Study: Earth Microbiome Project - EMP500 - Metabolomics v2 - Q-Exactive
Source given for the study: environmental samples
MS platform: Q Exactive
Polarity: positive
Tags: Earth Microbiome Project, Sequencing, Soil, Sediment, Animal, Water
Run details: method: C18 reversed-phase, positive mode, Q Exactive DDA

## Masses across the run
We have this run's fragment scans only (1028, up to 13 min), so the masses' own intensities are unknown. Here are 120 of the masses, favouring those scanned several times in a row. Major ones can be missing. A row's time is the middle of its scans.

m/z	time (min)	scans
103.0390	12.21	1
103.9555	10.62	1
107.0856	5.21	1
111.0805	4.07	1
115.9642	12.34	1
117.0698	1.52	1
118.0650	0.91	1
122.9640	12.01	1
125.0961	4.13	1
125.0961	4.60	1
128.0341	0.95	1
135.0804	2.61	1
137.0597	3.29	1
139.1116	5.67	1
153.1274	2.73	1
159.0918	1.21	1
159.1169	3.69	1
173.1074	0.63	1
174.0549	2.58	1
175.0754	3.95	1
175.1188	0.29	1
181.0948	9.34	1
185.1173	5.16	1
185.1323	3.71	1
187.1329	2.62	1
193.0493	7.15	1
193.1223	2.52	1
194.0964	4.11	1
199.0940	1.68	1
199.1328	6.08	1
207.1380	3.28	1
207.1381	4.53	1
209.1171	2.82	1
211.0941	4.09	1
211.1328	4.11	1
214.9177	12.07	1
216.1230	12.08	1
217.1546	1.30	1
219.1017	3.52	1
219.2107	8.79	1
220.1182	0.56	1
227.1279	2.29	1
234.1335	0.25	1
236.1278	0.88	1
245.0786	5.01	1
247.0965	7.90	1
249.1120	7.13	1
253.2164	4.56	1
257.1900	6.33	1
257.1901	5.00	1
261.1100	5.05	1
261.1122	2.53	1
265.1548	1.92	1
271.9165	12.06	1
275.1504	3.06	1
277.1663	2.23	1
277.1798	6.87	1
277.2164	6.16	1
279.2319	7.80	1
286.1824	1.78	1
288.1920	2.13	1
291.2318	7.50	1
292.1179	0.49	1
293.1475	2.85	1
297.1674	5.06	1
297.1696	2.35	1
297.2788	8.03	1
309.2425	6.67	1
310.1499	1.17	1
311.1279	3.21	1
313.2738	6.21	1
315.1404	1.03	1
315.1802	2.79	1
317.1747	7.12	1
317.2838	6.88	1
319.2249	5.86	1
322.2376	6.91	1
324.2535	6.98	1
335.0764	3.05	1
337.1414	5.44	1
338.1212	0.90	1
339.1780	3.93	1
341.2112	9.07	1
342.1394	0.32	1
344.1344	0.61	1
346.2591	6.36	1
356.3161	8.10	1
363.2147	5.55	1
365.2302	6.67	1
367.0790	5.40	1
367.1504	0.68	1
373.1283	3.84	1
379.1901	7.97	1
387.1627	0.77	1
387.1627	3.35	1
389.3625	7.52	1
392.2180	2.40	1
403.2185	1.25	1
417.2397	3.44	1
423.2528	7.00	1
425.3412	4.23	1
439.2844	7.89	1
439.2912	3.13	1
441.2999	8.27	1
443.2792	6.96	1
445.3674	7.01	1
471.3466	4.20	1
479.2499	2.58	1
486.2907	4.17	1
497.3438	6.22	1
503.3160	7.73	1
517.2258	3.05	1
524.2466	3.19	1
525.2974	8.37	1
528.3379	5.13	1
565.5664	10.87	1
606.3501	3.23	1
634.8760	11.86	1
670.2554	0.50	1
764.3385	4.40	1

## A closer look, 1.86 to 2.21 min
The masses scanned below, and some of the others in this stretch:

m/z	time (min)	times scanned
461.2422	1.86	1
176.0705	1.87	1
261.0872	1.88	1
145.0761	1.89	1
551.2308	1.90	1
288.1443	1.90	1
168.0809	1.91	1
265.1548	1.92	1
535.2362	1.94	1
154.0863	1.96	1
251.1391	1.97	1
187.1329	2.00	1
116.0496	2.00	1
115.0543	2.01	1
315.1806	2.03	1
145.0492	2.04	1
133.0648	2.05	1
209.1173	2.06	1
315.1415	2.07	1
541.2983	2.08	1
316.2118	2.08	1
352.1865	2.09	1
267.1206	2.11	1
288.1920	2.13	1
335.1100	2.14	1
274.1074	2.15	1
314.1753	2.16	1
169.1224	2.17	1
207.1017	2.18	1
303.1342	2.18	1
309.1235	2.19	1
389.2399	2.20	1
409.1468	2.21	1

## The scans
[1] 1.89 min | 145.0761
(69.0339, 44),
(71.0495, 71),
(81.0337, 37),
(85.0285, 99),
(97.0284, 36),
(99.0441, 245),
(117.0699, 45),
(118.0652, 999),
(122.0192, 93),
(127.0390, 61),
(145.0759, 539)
Ranked ion formulas (unconfirmed): C9H9N2+ 0.45. Neutral losses: HCN to 118.0652. By mass alone: 118.0652 C8H8N+.

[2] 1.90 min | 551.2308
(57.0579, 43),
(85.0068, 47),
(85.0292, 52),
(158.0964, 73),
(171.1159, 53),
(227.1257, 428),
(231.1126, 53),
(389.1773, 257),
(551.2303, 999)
Ion formula probably C22H40NaO14+. (p = 0.90).
Fragment ions:
  551.2303 = C22H40NaO14+ precursor
  389.1773 = C16H30NaO9+
  227.1257 = C10H20NaO4+
  171.1159 = C13H15+
  85.0292 = C4H5O2+

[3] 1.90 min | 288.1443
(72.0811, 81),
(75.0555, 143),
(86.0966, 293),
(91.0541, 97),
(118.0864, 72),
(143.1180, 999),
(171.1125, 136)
Ion formula probably C13H22NO6+. This ion alone may not settle the call. Some main peaks are unassigned, so the spectrum may be mixed.

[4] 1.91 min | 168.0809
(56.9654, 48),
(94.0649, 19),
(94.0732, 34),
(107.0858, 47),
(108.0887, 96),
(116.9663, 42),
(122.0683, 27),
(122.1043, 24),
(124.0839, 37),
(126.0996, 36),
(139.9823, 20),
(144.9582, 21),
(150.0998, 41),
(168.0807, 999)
No confident match or formula.

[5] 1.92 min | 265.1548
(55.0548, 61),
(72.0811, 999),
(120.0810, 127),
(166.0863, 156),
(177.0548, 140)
[M+H]+ of C14H20N2O3; probably Valylphenylalanine, CC(C)C(N)C(=O)NC(Cc1ccccc1)C(=O)O or a near isomer. (p = 0.76). Class: Carboxylic acids and derivatives.
Fragment ions:
  177.0548 = C10H9O3+
  166.0863 = C9H12NO2+
  120.0810 = C8H10N+
  72.0811 = C4H10N+
  55.0548 = C4H7+

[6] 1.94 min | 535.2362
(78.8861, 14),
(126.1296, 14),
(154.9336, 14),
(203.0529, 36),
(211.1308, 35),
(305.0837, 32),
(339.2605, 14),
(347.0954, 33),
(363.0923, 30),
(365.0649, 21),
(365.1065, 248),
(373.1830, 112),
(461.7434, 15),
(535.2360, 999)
Likely formula C22H40O13 ([M+Na]+, ion C22H40NaO13+). (p = 0.75).
Fragment ions:
  535.2360 = C22H40NaO13+ precursor
  373.1830 = C16H30NaO8+
  365.1065 = C12H22NaO11+
  347.0954 = C12H20NaO10+
  305.0837 = C10H18NaO9+
  211.1308 = C10H20NaO3+
  203.0529 = C6H12NaO6+

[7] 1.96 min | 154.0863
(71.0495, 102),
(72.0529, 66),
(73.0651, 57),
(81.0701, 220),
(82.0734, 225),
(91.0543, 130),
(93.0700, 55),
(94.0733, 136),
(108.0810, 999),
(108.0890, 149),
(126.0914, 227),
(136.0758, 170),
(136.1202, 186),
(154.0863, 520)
The ion is C8H12NO2+. (p = 0.99).
Fragment ions:
  154.0863 = C8H12NO2+ precursor
  136.0758 = C8H10NO+
  126.0914 = C7H12NO+
  108.0810 = C7H10N+
  93.0700 = C7H9+
  91.0543 = C7H7+
  81.0701 = C6H9+
  73.0651 = C4H9O+
  71.0495 = C4H7O+

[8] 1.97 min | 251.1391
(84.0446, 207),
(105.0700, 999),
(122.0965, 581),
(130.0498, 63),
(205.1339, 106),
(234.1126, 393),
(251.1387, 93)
Likely formula C13H18N2O3 ([M+H]+, ion C13H19N2O3+). (p = 0.99). Class: Carboxylic acids and derivatives.
Fragment ions:
  251.1387 = C13H19N2O3+ precursor
  234.1126 = C13H16NO3+
  205.1339 = C12H17N2O+
  130.0498 = C5H8NO3+
  122.0965 = C8H12N+
  105.0700 = C8H9+
  84.0446 = C4H6NO+
Possible structures for C13H18N2O3 [M+H]+ (probability):
  2-amino-5-oxo-5-(2-phenylethylamino)pentanoic acid, NC(CCC(=O)NCCc1ccccc1)C(=O)O (in silico) 0.23
  other 0.77

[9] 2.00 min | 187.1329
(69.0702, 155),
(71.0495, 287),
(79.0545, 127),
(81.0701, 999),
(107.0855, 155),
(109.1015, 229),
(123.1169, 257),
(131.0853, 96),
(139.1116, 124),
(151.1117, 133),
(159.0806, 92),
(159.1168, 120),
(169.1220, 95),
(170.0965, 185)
The ion is C10H19O3+. (p = 1.00).
Fragment ions:
  169.1220 = C10H17O2+
  151.1117 = C10H15O+
  139.1116 = C9H15O+
  123.1169 = C9H15+
  109.1015 = C8H13+
  107.0855 = C8H11+
  81.0701 = C6H9+
  79.0545 = C6H7+
  71.0495 = C4H7O+
  69.0702 = C5H9+

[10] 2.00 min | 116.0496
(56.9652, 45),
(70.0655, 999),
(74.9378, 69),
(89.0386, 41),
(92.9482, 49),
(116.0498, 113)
The ion is C8H6N+. This ion alone may not settle the call. Some main peaks are unassigned, so the spectrum may be mixed.

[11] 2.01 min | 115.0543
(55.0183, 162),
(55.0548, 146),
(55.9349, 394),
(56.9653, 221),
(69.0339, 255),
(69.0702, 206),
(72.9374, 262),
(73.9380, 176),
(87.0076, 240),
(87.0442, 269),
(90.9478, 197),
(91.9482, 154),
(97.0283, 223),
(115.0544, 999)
Likely inorganic or metal-containing ion. This scan alone may not settle the call. (p = 0.78)

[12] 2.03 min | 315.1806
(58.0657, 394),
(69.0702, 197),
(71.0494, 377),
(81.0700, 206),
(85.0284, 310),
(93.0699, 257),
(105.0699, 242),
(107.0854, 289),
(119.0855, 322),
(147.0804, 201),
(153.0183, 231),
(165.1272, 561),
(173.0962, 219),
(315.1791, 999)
The ion is C16H27O6+. (p = 0.99).
Fragment ions:
  315.1791 = C16H27O6+ precursor
  173.0962 = C12H13O+
  165.1272 = C11H17O+
  153.0183 = C7H5O4+
  147.0804 = C10H11O+
  119.0855 = C9H11+
  107.0854 = C8H11+
  105.0699 = C8H9+
  93.0699 = C7H9+
  85.0284 = C4H5O2+
  81.0700 = C6H9+
  71.0494 = C4H7O+
  69.0702 = C5H9+

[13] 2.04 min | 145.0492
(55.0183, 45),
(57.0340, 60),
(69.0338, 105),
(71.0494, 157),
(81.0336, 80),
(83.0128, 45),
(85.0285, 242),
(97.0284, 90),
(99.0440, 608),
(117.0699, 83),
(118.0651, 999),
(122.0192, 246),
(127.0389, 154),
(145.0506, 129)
The ion is C6H9O4+. (p = 1.00).
Fragment ions:
  145.0506 = C6H9O4+ precursor
  127.0389 = C6H7O3+
  99.0440 = C5H7O2+
  97.0284 = C5H5O2+
  85.0285 = C4H5O2+
  83.0128 = C4H3O2+
  81.0336 = C5H5O+
  71.0494 = C4H7O+
  69.0338 = C4H5O+
  57.0340 = C3H5O+
  55.0183 = C3H3O+

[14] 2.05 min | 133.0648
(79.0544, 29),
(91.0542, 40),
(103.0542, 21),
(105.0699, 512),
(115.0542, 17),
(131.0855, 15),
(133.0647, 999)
The ion is C9H9O+. (p = 1.00).
Fragment ions:
  133.0647 = C9H9O+ precursor
  105.0699 = C8H9+
  103.0542 = C8H7+
  91.0542 = C7H7+
  79.0544 = C6H7+

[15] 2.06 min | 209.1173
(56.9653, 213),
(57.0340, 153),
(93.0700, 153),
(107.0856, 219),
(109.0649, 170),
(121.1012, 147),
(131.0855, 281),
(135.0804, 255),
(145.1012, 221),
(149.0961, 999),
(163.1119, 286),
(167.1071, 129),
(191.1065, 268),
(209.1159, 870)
[M+H-H2O]+ of C12H18O4; a weak lead is 12-hydroxyjasmonic acid, O=C(O)CC1CCC(=O)C1CC=CCCO or something close to it. (p = 0.63).
Fragment ions:
  209.1159 = C12H17O3+ precursor
  191.1065 = C12H15O2+
  167.1071 = C10H15O2+
  163.1119 = C11H15O+
  149.0961 = C10H13O+
  145.1012 = C11H13+
  135.0804 = C9H11O+
  131.0855 = C10H11+
  121.1012 = C9H13+
  109.0649 = C7H9O+
  107.0856 = C8H11+
  93.0700 = C7H9+
  57.0340 = C3H5O+
Possible structures for C12H18O4 [M+H-H2O]+ (probability):
  12-hydroxyjasmonic acid, O=C(O)CC1CCC(=O)C1CC=CCCO 0.17
  4'-hydroxyjasmonic acid, CC(O)C=CCC1C(=O)CCC1CC(=O)O 0.06
  other 0.77

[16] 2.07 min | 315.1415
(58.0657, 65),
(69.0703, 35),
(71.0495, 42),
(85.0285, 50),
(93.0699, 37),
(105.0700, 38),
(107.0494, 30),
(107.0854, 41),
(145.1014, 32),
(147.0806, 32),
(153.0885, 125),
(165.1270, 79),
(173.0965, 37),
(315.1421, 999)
Neutral losses: C6H10O5 to 153.0885. By mass alone: 165.1270 C11H17O+, 145.1014 C11H13+, 107.0854 C8H11+, 107.0494 C7H7O+, 105.0700 C8H9+, 93.0699 C7H9+, 85.0285 C4H5O2+, 71.0495 C4H7O+, 69.0703 C5H9+.

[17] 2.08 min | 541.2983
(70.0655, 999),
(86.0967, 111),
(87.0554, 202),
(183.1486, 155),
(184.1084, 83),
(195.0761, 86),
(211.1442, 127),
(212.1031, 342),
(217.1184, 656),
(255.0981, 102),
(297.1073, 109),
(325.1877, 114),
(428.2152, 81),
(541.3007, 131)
Likely formula C24H40N6O8 ([M+H]+, ion C24H41N6O8+). (p = 0.79).
Fragment ions:
  541.3007 = C24H41N6O8+ precursor
  325.1877 = C15H25N4O4+
  297.1073 = C13H17N2O6+
  217.1184 = C9H17N2O4+
  212.1031 = C9H14N3O3+
  211.1442 = C11H19N2O2+
  195.0761 = C9H11N2O3+
  184.1084 = C8H14N3O2+
  183.1486 = C10H19N2O+
  87.0554 = C3H7N2O+
  86.0967 = C5H12N+
  70.0655 = C4H8N+
Possible structures for C24H40N6O8 [M+H]+ (probability):
  CC(C)CC(NC(=O)C1CCCN1C(=O)CNC(=O)CN)C(=O)N1CCCC1C(=O)NC(C(=O)O)C(C)O (in silico) 0.08
  CCC(C)C(NC(=O)C1CCCN1C(=O)C(N)CC(N)=O)C(=O)NC(C(=O)N1CCCC1C(=O)O)C(C)O (in silico) 0.05
  CCC(C)C(NC(=O)C(CC(=O)O)NC(=O)C1CCCN1C(=O)C(N)CC(N)=O)C(=O)NC(C=O)C(C)C 0.03
  other 0.84

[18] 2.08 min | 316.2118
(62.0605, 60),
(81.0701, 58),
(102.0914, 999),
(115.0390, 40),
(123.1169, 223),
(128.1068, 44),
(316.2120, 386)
Likely formula C16H29NO5 ([M+H]+, ion C16H30NO5+). (p = 0.90). Class: Fatty Acyls.
Fragment ions:
  316.2120 = C16H30NO5+ precursor
  128.1068 = C7H14NO+
  123.1169 = C9H15+
  115.0390 = C5H7O3+
  102.0914 = C5H12NO+
  81.0701 = C6H9+
  62.0605 = C2H8NO+
Possible structures for C16H29NO5 [M+H]+ (probability):
  COC(=O)CCC(=O)OCCN1C(C)(C)CC(O)CC1(C)C 0.11
  CC1(C)CC(OC(=O)CCCC(=O)O)CC(C)(C)N1CCO (in silico) 0.03
  COC(=O)CCC(=O)OC1CC(C)(C)N(CCO)C(C)(C)C1 (in silico) 0.03
  other 0.83

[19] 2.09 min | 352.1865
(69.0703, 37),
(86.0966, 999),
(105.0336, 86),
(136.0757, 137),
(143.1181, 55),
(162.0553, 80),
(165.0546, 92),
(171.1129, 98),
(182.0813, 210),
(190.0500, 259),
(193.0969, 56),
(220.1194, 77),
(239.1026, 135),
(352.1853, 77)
[M+H]+ of C17H25N3O5; a weak lead is Ile-Gly-Tyr, CCC(C)C(N)C(=O)NCC(=O)NC(Cc1ccc(O)cc1)C(=O)O or something close to it. (p = 0.52). Class: Polypeptides.
Fragment ions:
  352.1853 = C17H26N3O5+ precursor
  239.1026 = C11H15N2O4+
  193.0969 = C10H13N2O2+
  190.0500 = C10H8NO3+
  182.0813 = C9H12NO3+
  171.1129 = C8H15N2O2+
  165.0546 = C9H9O3+
  162.0553 = C9H8NO2+
  143.1181 = C7H15N2O+
  136.0757 = C8H10NO+
  105.0336 = C7H5O+
  86.0966 = C5H12N+
Possible structures for C17H25N3O5 [M+H]+ (probability):
  Ile-Gly-Tyr, CCC(C)C(N)C(=O)NCC(=O)NC(Cc1ccc(O)cc1)C(=O)O 0.41
  Gly-Leu-Tyr, CC(C)CC(NC(=O)CN)C(=O)NC(Cc1ccc(O)cc1)C(=O)O 0.04
  other 0.55

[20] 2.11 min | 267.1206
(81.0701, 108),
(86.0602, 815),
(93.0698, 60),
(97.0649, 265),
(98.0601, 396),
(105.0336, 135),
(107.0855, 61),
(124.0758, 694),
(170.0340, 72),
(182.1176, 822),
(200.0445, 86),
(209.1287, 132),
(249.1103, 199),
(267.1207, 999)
Ion formula probably C12H20NaO5+. This ion alone may not settle the call. Some main peaks are unassigned, so the spectrum may be mixed.

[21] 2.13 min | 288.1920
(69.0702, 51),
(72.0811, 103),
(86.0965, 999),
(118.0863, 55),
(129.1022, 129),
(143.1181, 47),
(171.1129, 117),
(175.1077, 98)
[M+H]+ of C13H25N3O4; a weak lead is Ile-Gly-Val, CCC(C)C(N)C(=O)NCC(=O)NC(C(=O)O)C(C)C or something close to it. (p = 0.57). Class: Polypeptides.
Fragment ions:
  175.1077 = C7H15N2O3+
  171.1129 = C8H15N2O2+
  143.1181 = C7H15N2O+
  129.1022 = C6H13N2O+
  118.0863 = C5H12NO2+
  86.0965 = C5H12N+
  72.0811 = C4H10N+
  69.0702 = C5H9+

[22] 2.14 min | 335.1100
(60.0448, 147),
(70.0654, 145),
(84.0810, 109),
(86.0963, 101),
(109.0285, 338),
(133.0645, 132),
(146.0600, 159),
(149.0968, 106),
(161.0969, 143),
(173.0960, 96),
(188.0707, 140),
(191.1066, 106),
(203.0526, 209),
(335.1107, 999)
By mass alone: 109.0285 C6H5O2+, 86.0963 C5H12N+, 84.0810 C5H10N+, 70.0654 C4H8N+, 60.0448 C2H6NO+.

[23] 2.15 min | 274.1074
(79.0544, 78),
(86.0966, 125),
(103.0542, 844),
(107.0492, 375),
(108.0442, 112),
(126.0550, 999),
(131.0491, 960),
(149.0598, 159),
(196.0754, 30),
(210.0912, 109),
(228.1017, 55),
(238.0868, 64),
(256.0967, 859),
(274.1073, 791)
The ion is C15H16NO4+. (p = 1.00).
Fragment ions:
  274.1073 = C15H16NO4+ precursor
  256.0967 = C15H14NO3+
  238.0868 = C15H12NO2+
  228.1017 = C14H14NO2+
  210.0912 = C14H12NO+
  149.0598 = C9H9O2+
  131.0491 = C9H7O+
  126.0550 = C6H8NO2+
  108.0442 = C6H6NO+
  107.0492 = C7H7O+
  103.0542 = C8H7+
  79.0544 = C6H7+
Possible structures for C15H15NO4 [M+H]+ (probability):
  Cc1cc(O)cc(=O)n1C(Cc1ccccc1)C(=O)O 0.18
  Cc1c(O)c(=O)ccn1C(Cc1ccccc1)C(=O)O 0.16
  other 0.66

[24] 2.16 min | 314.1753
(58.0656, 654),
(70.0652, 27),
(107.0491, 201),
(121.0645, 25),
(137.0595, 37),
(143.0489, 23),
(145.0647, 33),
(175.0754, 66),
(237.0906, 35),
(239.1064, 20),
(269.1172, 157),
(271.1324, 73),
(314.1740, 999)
Level 2: Lotusine | C19H24NO3 | [M]+ | Oc1ccc(CC2c3cc(OC)c(O)cc3CC[N+]2(C)C)cc1 Alternative with the same formula: Magnocurarine (COc1cc2c(cc1O)C(Cc1ccc(O)cc1)[N+](C)(C)CC2). Belongs to Isoquinolines and derivatives.
Fragment ions:
  314.1740 = C19H24NO3+ precursor
  271.1324 = C17H19O3+
  269.1172 = C17H17O3+
  239.1064 = C16H15O2+
  237.0906 = C16H13O2+
  175.0754 = C11H11O2+
  145.0647 = C10H9O+
  143.0489 = C10H7O+
  137.0595 = C8H9O2+
  121.0645 = C8H9O+
  107.0491 = C7H7O+
  58.0656 = C3H8N+

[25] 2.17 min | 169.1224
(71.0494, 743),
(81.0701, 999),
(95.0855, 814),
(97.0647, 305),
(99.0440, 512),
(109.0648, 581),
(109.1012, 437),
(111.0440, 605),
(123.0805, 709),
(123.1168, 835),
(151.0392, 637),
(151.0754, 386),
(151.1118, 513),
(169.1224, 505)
The ion is C10H17O2+. (p = 1.00).
Fragment ions:
  169.1224 = C10H17O2+ precursor
  151.1118 = C10H15O+
  123.1168 = C9H15+
  123.0805 = C8H11O+
  111.0440 = C6H7O2+
  109.1012 = C8H13+
  109.0648 = C7H9O+
  99.0440 = C5H7O2+
  97.0647 = C6H9O+
  95.0855 = C7H11+
  81.0701 = C6H9+
  71.0494 = C4H7O+

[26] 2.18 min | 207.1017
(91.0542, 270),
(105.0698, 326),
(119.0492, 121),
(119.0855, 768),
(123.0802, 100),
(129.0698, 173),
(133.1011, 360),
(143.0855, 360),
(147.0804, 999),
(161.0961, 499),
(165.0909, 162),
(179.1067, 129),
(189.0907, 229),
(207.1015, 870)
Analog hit: Terrecyclic Acid | C=C1C(=O)CC2C3CCC(C(=O)O)C12CC3(C)C | [M+H]+ | delta -42.0470 | -C3H6. Likely C12H14O3, observed as [M+H]+. Treat the relationship as a lead only.
Fragment ions:
  207.1015 = C12H15O3+ precursor
  189.0907 = C12H13O2+
  179.1067 = C11H15O2+
  165.0909 = C10H13O2+
  161.0961 = C11H13O+
  147.0804 = C10H11O+
  143.0855 = C11H11+
  133.1011 = C10H13+
  129.0698 = C10H9+
  123.0802 = C8H11O+
  119.0855 = C9H11+
  119.0492 = C8H7O+
  105.0698 = C8H9+
  91.0542 = C7H7+

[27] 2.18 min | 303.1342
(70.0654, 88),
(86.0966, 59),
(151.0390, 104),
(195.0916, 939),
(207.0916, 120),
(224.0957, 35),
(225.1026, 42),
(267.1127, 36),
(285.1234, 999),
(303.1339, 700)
[M+H]+ of C16H18N2O4; best candidate, uncertain: Aspergillspin B, OCC(O)C(O)CC(O)c1nccc2c1[nH]c1ccccc12. (p = 0.66).
Fragment ions:
  303.1339 = C16H19N2O4+ precursor
  285.1234 = C16H17N2O3+
  225.1026 = C14H13N2O+
  207.0916 = C14H11N2+
  195.0916 = C13H11N2+
  151.0390 = C8H7O3+
  86.0966 = C5H12N+
  70.0654 = C4H8N+
Possible structures for C16H18N2O4 [M+H]+ (probability):
  Aspergillspin B, OCC(O)C(O)CC(O)c1nccc2c1[nH]c1ccccc12 0.66
  other 0.34

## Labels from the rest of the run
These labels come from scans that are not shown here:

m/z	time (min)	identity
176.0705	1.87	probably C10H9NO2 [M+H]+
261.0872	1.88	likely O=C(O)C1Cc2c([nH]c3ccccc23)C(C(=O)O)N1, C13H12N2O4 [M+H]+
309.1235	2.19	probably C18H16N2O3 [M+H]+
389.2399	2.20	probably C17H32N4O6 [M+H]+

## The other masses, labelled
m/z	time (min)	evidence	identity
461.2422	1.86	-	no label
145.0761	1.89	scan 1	no label
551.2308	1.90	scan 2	tentatively C22H40NaO14+
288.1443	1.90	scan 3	tentatively C13H22NO6+ (the spectrum may be mixed)
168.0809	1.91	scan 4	no label
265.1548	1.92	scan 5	likely Valylphenylalanine or an isomer, C14H20N2O3 [M+H]+
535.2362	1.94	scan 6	probably C22H40O13 [M+Na]+
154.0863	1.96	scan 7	C8H12NO2+
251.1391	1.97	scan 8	probably C13H18N2O3 [M+H]+
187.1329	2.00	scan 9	C10H19O3+
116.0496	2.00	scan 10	probably C8H6N+ (the spectrum may be mixed)
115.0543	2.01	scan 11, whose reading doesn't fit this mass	no label
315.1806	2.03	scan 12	C16H27O6+
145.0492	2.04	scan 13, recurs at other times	C6H9O4+ (perhaps background, or a peak's tail)
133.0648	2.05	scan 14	C9H9O+
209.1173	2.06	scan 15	tentatively 12-hydroxyjasmonic acid or an isomer, C12H18O4 [M+H-H2O]+
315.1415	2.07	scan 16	no label
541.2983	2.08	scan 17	probably C24H40N6O8 [M+H]+
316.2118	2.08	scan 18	probably C16H29NO5 [M+H]+
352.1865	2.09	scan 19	tentatively Ile-Gly-Tyr or an isomer, C17H25N3O5 [M+H]+
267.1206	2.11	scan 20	tentatively C12H20NaO5+ (the spectrum may be mixed)
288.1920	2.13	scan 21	tentatively Ile-Gly-Val or an isomer, C13H25N3O4 [M+H]+
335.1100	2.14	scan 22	no label
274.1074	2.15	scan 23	C15H16NO4+
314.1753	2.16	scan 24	putatively Lotusine or an isomer, C19H24NO3 [M]+
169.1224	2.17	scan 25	C10H17O2+
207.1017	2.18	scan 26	probably C12H14O3 [M+H]+
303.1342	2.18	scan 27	tentatively Aspergillspin B, C16H18N2O4 [M+H]+
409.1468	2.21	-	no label